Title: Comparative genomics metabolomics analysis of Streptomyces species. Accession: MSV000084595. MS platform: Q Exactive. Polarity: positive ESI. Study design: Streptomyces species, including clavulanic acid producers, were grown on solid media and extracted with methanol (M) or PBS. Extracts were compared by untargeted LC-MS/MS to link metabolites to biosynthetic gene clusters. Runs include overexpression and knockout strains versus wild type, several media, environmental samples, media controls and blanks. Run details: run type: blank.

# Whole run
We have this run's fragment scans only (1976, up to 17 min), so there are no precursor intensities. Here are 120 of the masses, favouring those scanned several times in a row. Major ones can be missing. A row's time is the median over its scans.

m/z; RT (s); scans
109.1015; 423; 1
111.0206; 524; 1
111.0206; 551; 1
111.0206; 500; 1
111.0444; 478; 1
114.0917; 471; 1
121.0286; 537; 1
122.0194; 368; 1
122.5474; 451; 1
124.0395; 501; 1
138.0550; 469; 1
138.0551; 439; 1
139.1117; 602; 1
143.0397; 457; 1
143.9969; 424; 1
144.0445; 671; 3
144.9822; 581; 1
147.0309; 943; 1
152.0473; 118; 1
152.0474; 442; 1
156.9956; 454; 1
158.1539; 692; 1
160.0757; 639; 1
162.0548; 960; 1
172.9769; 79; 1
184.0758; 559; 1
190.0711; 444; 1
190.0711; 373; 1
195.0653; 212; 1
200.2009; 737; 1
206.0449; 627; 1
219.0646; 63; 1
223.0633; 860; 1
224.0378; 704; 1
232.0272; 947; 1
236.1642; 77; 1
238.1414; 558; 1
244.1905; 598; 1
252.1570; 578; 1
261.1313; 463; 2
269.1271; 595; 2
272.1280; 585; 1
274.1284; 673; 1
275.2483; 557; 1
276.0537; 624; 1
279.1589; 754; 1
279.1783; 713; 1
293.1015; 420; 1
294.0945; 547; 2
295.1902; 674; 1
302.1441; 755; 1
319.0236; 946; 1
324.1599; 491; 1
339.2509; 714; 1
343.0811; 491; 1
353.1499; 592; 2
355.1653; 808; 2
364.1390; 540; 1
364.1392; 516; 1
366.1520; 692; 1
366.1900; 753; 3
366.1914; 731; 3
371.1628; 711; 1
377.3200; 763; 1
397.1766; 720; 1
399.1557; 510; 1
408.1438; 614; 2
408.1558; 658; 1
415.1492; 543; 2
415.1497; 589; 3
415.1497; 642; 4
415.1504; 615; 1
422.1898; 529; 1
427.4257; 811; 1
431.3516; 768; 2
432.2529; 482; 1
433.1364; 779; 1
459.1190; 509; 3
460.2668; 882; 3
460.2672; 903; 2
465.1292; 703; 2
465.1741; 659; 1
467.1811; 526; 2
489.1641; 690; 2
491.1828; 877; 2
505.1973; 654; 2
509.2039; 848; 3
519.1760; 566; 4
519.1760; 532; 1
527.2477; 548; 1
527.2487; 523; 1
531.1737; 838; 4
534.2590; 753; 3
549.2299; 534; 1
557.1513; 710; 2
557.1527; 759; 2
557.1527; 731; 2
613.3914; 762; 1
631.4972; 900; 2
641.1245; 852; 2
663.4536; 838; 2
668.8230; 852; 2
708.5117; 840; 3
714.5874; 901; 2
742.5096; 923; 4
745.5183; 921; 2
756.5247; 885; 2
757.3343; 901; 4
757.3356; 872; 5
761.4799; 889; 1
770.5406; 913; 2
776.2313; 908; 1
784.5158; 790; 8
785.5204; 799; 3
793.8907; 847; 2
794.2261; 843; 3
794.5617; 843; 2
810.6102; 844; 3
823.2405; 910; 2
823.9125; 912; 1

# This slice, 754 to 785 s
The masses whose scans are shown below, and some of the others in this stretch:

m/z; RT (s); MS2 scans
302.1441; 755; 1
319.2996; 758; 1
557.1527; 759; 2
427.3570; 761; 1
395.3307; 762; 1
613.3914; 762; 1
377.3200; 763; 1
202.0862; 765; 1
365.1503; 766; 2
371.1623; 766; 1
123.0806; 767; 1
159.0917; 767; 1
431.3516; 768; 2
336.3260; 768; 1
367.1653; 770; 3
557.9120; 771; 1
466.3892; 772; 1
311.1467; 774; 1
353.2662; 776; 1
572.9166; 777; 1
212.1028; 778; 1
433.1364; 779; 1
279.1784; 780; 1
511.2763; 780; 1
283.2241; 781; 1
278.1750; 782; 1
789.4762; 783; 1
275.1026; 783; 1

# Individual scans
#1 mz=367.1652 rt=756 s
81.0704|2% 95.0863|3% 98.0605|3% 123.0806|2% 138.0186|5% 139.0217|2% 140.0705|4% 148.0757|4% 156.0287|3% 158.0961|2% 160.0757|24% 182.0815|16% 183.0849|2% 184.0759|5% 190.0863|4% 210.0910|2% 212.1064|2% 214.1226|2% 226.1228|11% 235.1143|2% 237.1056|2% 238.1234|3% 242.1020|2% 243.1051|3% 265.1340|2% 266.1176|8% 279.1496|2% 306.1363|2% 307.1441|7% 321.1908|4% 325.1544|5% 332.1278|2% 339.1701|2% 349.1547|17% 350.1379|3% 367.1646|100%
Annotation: Likely formula C21H22N2O4 ([M+H]+, ion C21H23N2O4+).
Chance of each structure for C21H22N2O4 [M+H]+: 23% Speradine a, CC(=O)C1=C(O)C2C3C4C(=O)N(C)c5cccc(c54)CC3C(C)(C)N2C1=O; 77% not listed
Peak formulas, by exact mass: m/z 81.0704 C6H9+; m/z 95.0863 C7H11+; m/z 98.0605 C5H8NO+; m/z 123.0806 C8H11O+; m/z 138.0186 C6H4NO3+; m/z 140.0705 C7H10NO2+; m/z 148.0757 C9H10NO+; m/z 156.0287 C6H6NO4+; m/z 158.0961 C11H12N+; m/z 160.0757 C10H10NO+; m/z 182.0815 C9H12NO3+; m/z 184.0759 C12H10NO+; m/z 190.0863 C11H12NO2+; m/z 210.0910 C14H12NO+; m/z 214.1226 C14H16NO+; m/z 226.1228 C15H16NO+; m/z 238.1234 C16H16NO+; m/z 243.1051 C18H13N+•; m/z 265.1340 C17H17N2O+; m/z 266.1176 C17H16NO2+; m/z 279.1496 C18H19N2O+; m/z 307.1441 C19H19N2O2+; m/z 325.1544 C19H21N2O3+; m/z 339.1701 C20H23N2O3+; m/z 349.1547 C21H21N2O3+; m/z 367.1646 precursor

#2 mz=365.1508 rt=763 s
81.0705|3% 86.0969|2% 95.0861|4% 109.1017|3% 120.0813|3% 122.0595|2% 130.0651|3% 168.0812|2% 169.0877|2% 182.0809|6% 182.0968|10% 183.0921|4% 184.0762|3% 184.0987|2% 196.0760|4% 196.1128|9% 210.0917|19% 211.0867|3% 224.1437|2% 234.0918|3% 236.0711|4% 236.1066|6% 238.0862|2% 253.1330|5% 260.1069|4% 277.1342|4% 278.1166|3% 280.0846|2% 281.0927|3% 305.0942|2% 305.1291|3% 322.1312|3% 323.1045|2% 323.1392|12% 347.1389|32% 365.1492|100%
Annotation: Likely formula C21H20N2O4 ([M+H]+, ion C21H21N2O4+).
Peak formulas, by exact mass: m/z 81.0705 C6H9+; m/z 86.0969 C5H12N+; m/z 95.0861 C7H11+; m/z 109.1017 C8H13+; m/z 120.0813 C8H10N+; m/z 122.0595 C7H8NO+; m/z 130.0651 C9H8N+; m/z 168.0812 C12H10N+; m/z 182.0809 C9H12NO3+; m/z 182.0968 C13H12N+; m/z 183.0921 C12H11N2+; m/z 184.0762 C12H10NO+; m/z 196.0760 C13H10NO+; m/z 196.1128 C14H14N+; m/z 210.0917 C14H12NO+; m/z 211.0867 C13H11N2O+; m/z 224.1437 C16H18N+; m/z 234.0918 C16H12NO+; m/z 236.0711 C15H10NO2+; m/z 238.0862 C15H12NO2+; m/z 260.1069 C18H14NO+; m/z 277.1342 C18H17N2O+; m/z 281.0927 C16H13N2O3+; m/z 305.1291 C19H17N2O2+; m/z 323.1045 C18H15N2O4+; m/z 323.1392 C19H19N2O3+; m/z 347.1389 C21H19N2O3+; m/z 365.1492 precursor

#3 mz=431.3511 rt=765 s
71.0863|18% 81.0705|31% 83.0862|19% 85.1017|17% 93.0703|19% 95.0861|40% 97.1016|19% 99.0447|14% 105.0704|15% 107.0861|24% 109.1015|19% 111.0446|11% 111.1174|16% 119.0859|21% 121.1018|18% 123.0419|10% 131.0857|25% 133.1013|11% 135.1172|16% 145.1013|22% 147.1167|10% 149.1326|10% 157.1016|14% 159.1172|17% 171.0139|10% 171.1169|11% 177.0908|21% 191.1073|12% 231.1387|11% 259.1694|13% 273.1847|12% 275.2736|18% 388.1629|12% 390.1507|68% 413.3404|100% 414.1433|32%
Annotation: Tentative composition C28H47O3+.
Peak formulas, by exact mass: m/z 71.0863 C5H11+; m/z 81.0705 C6H9+; m/z 83.0862 C6H11+; m/z 85.1017 C6H13+; m/z 93.0703 C7H9+; m/z 95.0861 C7H11+; m/z 97.1016 C7H13+; m/z 99.0447 C5H7O2+; m/z 105.0704 C8H9+; m/z 107.0861 C8H11+; m/z 109.1015 C8H13+; m/z 111.0446 C6H7O2+; m/z 111.1174 C8H15+; m/z 119.0859 C9H11+; m/z 121.1018 C9H13+; m/z 131.0857 C10H11+; m/z 133.1013 C10H13+; m/z 135.1172 C10H15+; m/z 145.1013 C11H13+; m/z 147.1167 C11H15+; m/z 149.1326 C11H17+; m/z 157.1016 C12H13+; m/z 159.1172 C12H15+; m/z 171.1169 C13H15+; m/z 177.0908 C11H13O2+; m/z 191.1073 C12H15O2+; m/z 231.1387 C15H19O2+; m/z 259.1694 C17H23O2+; m/z 273.1847 C18H25O2+; m/z 275.2736 C20H35+

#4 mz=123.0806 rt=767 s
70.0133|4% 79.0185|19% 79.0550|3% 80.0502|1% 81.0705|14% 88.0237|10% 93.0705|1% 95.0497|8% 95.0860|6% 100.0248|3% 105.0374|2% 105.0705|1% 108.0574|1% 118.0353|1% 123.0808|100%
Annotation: Likely formula C8H10O ([M+H]+, ion C8H11O+).
Chance of each structure for C8H10O [M+H]+: 7% 4-Ethylphenol, CCc1ccc(O)cc1; 5% 1-Phenylethanol, CC(O)c1ccccc1; 4% 2-Methylbenzyl alcohol, Cc1ccccc1CO; 3% 2,6-Xylenol, Cc1cccc(C)c1O; 81% not listed
Peak formulas, by exact mass: m/z 79.0185 C5H3O+; m/z 79.0550 C6H7+; m/z 81.0705 C6H9+; m/z 93.0705 C7H9+; m/z 95.0497 C6H7O+; m/z 95.0860 C7H11+; m/z 105.0705 C8H9+; m/z 123.0808 precursor

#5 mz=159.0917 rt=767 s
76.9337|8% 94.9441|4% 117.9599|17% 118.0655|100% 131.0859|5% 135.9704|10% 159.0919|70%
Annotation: Tentative composition C10H11N2+.
Peak formulas, by exact mass: m/z 118.0655 C8H8N+; m/z 159.0919 precursor

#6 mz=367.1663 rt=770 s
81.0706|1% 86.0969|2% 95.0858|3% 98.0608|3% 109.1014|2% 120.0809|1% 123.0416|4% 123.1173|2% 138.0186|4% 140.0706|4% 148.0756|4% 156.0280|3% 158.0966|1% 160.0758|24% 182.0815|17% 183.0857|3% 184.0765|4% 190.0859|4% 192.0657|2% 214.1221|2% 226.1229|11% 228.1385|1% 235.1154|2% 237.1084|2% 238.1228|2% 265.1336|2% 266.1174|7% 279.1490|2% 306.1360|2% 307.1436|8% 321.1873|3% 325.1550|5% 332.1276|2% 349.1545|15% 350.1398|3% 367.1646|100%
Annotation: Likely formula C21H22N2O4 ([M+H]+, ion C21H23N2O4+).
Chance of each structure for C21H22N2O4 [M+H]+: 23% Speradine a, CC(=O)C1=C(O)C2C3C4C(=O)N(C)c5cccc(c54)CC3C(C)(C)N2C1=O; 77% not listed
Peak formulas, by exact mass: m/z 81.0706 C6H9+; m/z 86.0969 C5H12N+; m/z 95.0858 C7H11+; m/z 98.0608 C5H8NO+; m/z 109.1014 C8H13+; m/z 120.0809 C8H10N+; m/z 123.1173 C9H15+; m/z 138.0186 C6H4NO3+; m/z 140.0706 C7H10NO2+; m/z 148.0756 C9H10NO+; m/z 158.0966 C11H12N+; m/z 160.0758 C10H10NO+; m/z 182.0815 C9H12NO3+; m/z 184.0765 C12H10NO+; m/z 190.0859 C11H12NO2+; m/z 192.0657 C10H10NO3+; m/z 226.1229 C15H16NO+; m/z 228.1385 C15H18NO+; m/z 238.1228 C16H16NO+; m/z 265.1336 C17H17N2O+; m/z 266.1174 C17H16NO2+; m/z 279.1490 C18H19N2O+; m/z 325.1550 C19H21N2O3+; m/z 349.1545 C21H21N2O3+; m/z 350.1398 C21H20NO4+; m/z 367.1646 precursor

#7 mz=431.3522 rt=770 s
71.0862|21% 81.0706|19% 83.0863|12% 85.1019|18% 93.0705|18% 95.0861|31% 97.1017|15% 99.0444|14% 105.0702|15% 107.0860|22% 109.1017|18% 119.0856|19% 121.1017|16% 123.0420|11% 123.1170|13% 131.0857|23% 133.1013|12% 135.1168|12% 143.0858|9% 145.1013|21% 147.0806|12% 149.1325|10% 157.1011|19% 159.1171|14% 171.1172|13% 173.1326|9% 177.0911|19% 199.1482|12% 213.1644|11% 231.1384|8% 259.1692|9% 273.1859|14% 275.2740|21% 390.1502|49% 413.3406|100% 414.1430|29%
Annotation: Composition C28H47O3+; not identified further.
Peak formulas, by exact mass: m/z 71.0862 C5H11+; m/z 81.0706 C6H9+; m/z 83.0863 C6H11+; m/z 85.1019 C6H13+; m/z 93.0705 C7H9+; m/z 95.0861 C7H11+; m/z 97.1017 C7H13+; m/z 99.0444 C5H7O2+; m/z 105.0702 C8H9+; m/z 107.0860 C8H11+; m/z 109.1017 C8H13+; m/z 119.0856 C9H11+; m/z 121.1017 C9H13+; m/z 123.1170 C9H15+; m/z 131.0857 C10H11+; m/z 133.1013 C10H13+; m/z 135.1168 C10H15+; m/z 143.0858 C11H11+; m/z 145.1013 C11H13+; m/z 147.0806 C10H11O+; m/z 149.1325 C11H17+; m/z 157.1011 C12H13+; m/z 159.1171 C12H15+; m/z 171.1172 C13H15+; m/z 173.1326 C13H17+; m/z 177.0911 C11H13O2+; m/z 199.1482 C15H19+; m/z 213.1644 C16H21+; m/z 231.1384 C15H19O2+; m/z 259.1692 C17H23O2+; m/z 273.1859 C18H25O2+; m/z 275.2740 C20H35+

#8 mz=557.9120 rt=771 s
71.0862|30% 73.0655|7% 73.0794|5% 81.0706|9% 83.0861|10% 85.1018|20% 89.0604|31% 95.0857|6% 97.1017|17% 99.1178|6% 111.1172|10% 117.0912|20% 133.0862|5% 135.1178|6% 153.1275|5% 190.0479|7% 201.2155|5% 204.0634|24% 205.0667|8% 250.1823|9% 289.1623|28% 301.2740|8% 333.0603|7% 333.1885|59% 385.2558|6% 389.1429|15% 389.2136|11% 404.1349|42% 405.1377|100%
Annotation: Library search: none. Formula: undetermined. By mass alone: 153.1275 C10H17O+, 133.0862 C6H13O3+, 117.0912 C6H13O2+, 111.1172 C8H15+, 97.1017 C7H13+, 95.0857 C7H11+, 89.0604 C4H9O2+, 85.1018 C6H13+, 83.0861 C6H11+, 81.0706 C6H9+, 73.0655 C4H9O+, 71.0862 C5H11+. Often a marker: 89.0604 (polyethylene glycol unit); isomers are possible.

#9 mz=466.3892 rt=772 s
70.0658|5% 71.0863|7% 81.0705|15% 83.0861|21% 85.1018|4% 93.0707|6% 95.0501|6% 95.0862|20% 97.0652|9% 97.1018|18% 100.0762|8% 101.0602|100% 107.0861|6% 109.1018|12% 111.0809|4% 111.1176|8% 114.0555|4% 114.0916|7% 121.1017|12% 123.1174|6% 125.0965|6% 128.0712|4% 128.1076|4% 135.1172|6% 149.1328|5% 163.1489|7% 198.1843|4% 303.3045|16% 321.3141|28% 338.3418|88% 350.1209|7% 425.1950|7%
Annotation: Tentative composition C28H52NO4+.
Peak formulas, by exact mass: m/z 70.0658 C4H8N+; m/z 71.0863 C5H11+; m/z 81.0705 C6H9+; m/z 83.0861 C6H11+; m/z 85.1018 C6H13+; m/z 93.0707 C7H9+; m/z 95.0501 C6H7O+; m/z 95.0862 C7H11+; m/z 97.0652 C6H9O+; m/z 97.1018 C7H13+; m/z 100.0762 C5H10NO+; m/z 101.0602 C5H9O2+; m/z 107.0861 C8H11+; m/z 109.1018 C8H13+; m/z 111.0809 C7H11O+; m/z 111.1176 C8H15+; m/z 114.0555 C5H8NO2+; m/z 114.0916 C6H12NO+; m/z 121.1017 C9H13+; m/z 123.1174 C9H15+; m/z 125.0965 C8H13O+; m/z 128.0712 C6H10NO2+; m/z 128.1076 C7H14NO+; m/z 135.1172 C10H15+; m/z 149.1328 C11H17+; m/z 163.1489 C12H19+; m/z 303.3045 C22H39+; m/z 338.3418 C22H44NO+

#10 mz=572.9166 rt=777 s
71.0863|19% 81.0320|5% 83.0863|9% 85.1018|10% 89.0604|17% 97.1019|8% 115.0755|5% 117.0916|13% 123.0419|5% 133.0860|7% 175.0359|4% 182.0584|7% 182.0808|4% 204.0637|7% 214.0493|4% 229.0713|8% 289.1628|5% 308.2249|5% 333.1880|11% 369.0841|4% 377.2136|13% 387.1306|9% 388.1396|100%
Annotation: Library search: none. Formula: undetermined. By mass alone: 133.0860 C6H13O3+, 117.0916 C6H13O2+, 97.1019 C7H13+, 89.0604 C4H9O2+, 85.1018 C6H13+, 83.0863 C6H11+. Often a marker: 89.0604 (polyethylene glycol unit); isomers are possible.

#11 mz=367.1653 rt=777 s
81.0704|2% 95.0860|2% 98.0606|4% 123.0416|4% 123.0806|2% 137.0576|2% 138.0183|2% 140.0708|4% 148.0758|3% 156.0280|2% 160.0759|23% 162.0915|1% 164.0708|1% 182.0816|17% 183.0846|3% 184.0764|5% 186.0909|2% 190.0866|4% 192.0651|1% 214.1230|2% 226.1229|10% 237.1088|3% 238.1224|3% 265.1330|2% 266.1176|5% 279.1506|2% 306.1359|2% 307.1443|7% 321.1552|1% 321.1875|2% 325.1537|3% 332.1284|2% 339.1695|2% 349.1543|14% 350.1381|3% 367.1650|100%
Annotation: Composition C21H23N2O4+; not identified further. Possibly formed in the source.
Peak formulas, by exact mass: m/z 81.0704 C6H9+; m/z 95.0860 C7H11+; m/z 98.0606 C5H8NO+; m/z 123.0806 C8H11O+; m/z 138.0183 C6H4NO3+; m/z 140.0708 C7H10NO2+; m/z 148.0758 C9H10NO+; m/z 160.0759 C10H10NO+; m/z 162.0915 C10H12NO+; m/z 164.0708 C9H10NO2+; m/z 182.0816 C9H12NO3+; m/z 184.0764 C12H10NO+; m/z 186.0909 C12H12NO+; m/z 190.0866 C11H12NO2+; m/z 192.0651 C10H10NO3+; m/z 214.1230 C14H16NO+; m/z 226.1229 C15H16NO+; m/z 238.1224 C16H16NO+; m/z 266.1176 C17H16NO2+; m/z 279.1506 C18H19N2O+; m/z 307.1443 C19H19N2O2+; m/z 332.1284 C21H18NO3+; m/z 367.1650 precursor

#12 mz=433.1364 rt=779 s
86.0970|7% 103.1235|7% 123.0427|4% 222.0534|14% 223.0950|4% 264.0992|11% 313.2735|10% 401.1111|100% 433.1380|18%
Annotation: Tentative composition C22H22N2NaO6+.
Peak formulas, by exact mass: m/z 86.0970 C5H12N+; m/z 123.0427 C5H8NaO2+; m/z 222.0534 C12H9NNaO2+; m/z 223.0950 C10H16NaO4+; m/z 264.0992 C15H15NNaO2+; m/z 401.1111 C21H18N2NaO5+; m/z 433.1380 precursor

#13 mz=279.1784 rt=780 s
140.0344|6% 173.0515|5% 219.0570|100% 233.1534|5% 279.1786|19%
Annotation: Composition C16H24NO3+; not identified further. The selected precursor is its M+1 isotope peak.

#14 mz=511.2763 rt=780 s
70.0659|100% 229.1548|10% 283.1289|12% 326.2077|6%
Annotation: Likely formula C24H38N4O8 ([M+H]+, ion C24H39N4O8+).
Peak formulas, by exact mass: m/z 70.0659 C4H8N+; m/z 229.1548 C11H21N2O3+; m/z 283.1289 C13H19N2O5+; m/z 326.2077 C16H28N3O4+

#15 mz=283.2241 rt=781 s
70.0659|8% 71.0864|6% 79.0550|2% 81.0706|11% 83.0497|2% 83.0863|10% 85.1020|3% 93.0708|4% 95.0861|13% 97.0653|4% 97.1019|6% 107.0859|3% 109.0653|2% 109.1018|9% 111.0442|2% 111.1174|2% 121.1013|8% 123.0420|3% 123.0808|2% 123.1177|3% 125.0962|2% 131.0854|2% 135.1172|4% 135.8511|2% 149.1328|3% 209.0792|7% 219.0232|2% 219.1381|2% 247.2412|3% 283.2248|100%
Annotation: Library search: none. Formula: undetermined. By mass alone: 85.1020 C6H13+, 83.0863 C6H11+, 83.0497 C5H7O+, 81.0706 C6H9+, 79.0550 C6H7+.

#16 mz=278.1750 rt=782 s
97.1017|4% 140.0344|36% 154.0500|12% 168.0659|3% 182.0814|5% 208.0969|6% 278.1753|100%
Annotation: Putatively 2-hydroxy-6,6a,8,10-tetramethyl-6,7,8,9,10,10a-hexahydroisochromeno[4,3-c]pyridin-1-one (C16H23NO3, [M+H]+): CC1CC(C)C2c3c(ccn(O)c3=O)OC(C)C2(C)C1 Stereochemistry is not determined. Belongs to Organoheterocyclic compounds > Benzopyrans.
Peak formulas, by exact mass: m/z 140.0344 C6H6NO3+; m/z 154.0500 C7H8NO3+; m/z 168.0659 C8H10NO3+; m/z 182.0814 C9H12NO3+; m/z 208.0969 C11H14NO3+; m/z 278.1753 precursor

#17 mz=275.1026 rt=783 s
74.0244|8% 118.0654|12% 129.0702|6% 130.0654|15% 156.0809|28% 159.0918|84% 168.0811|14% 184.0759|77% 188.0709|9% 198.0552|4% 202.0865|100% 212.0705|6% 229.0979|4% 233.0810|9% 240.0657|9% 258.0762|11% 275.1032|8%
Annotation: Ion C14H15N2O4+; neutral C14H14N2O4, RDBE 9; structure open.
Peak formulas, by exact mass: m/z 74.0244 C2H4NO2+; m/z 118.0654 C8H8N+; m/z 129.0702 C10H9+; m/z 130.0654 C9H8N+; m/z 156.0809 C11H10N+; m/z 159.0918 C10H11N2+; m/z 168.0811 C12H10N+; m/z 184.0759 C12H10NO+; m/z 188.0709 C11H10NO2+; m/z 198.0552 C12H8NO2+; m/z 202.0865 C12H12NO2+; m/z 212.0705 C13H10NO2+; m/z 229.0979 C13H13N2O2+; m/z 233.0810 C13H13O4+; m/z 240.0657 C14H10NO3+; m/z 258.0762 C14H12NO4+; m/z 275.1032 precursor

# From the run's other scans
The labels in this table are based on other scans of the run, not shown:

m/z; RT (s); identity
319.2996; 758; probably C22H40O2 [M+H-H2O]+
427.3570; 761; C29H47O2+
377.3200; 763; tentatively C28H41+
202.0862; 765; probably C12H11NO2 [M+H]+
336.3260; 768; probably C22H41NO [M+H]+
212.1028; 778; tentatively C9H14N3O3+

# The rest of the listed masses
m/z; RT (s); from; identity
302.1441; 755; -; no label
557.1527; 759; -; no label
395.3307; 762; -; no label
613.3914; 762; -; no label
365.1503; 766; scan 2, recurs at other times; probably C21H20N2O4 [M+H]+ (perhaps background, or a peak's tail)
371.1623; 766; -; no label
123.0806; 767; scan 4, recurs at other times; probably C8H10O [M+H]+ (perhaps background, or a peak's tail)
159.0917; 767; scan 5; tentatively C10H11N2+
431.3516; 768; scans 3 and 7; tentatively C28H47O3+
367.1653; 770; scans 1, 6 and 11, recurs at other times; probably C21H22N2O4 [M+H]+ (perhaps background, or a peak's tail)
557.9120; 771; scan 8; no label
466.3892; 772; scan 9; tentatively C28H52NO4+
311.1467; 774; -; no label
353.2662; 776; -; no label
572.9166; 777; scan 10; no label
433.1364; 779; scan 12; tentatively C22H22N2NaO6+
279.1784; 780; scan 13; perhaps an isotope peak of C16H24NO3+
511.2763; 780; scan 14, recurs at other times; probably C24H38N4O8 [M+H]+ (perhaps background, or a peak's tail)
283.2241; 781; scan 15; no label
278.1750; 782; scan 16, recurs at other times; putatively 2-hydroxy-6,6a,8,10-tetramethyl-6,7,8,9,10,10a-hexahydroisochromeno[4,3-c]pyridin-1-one, C16H23NO3 [M+H]+ (perhaps background, or a peak's tail)
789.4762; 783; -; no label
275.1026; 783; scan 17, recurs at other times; C14H15N2O4+ (perhaps background, or a peak's tail)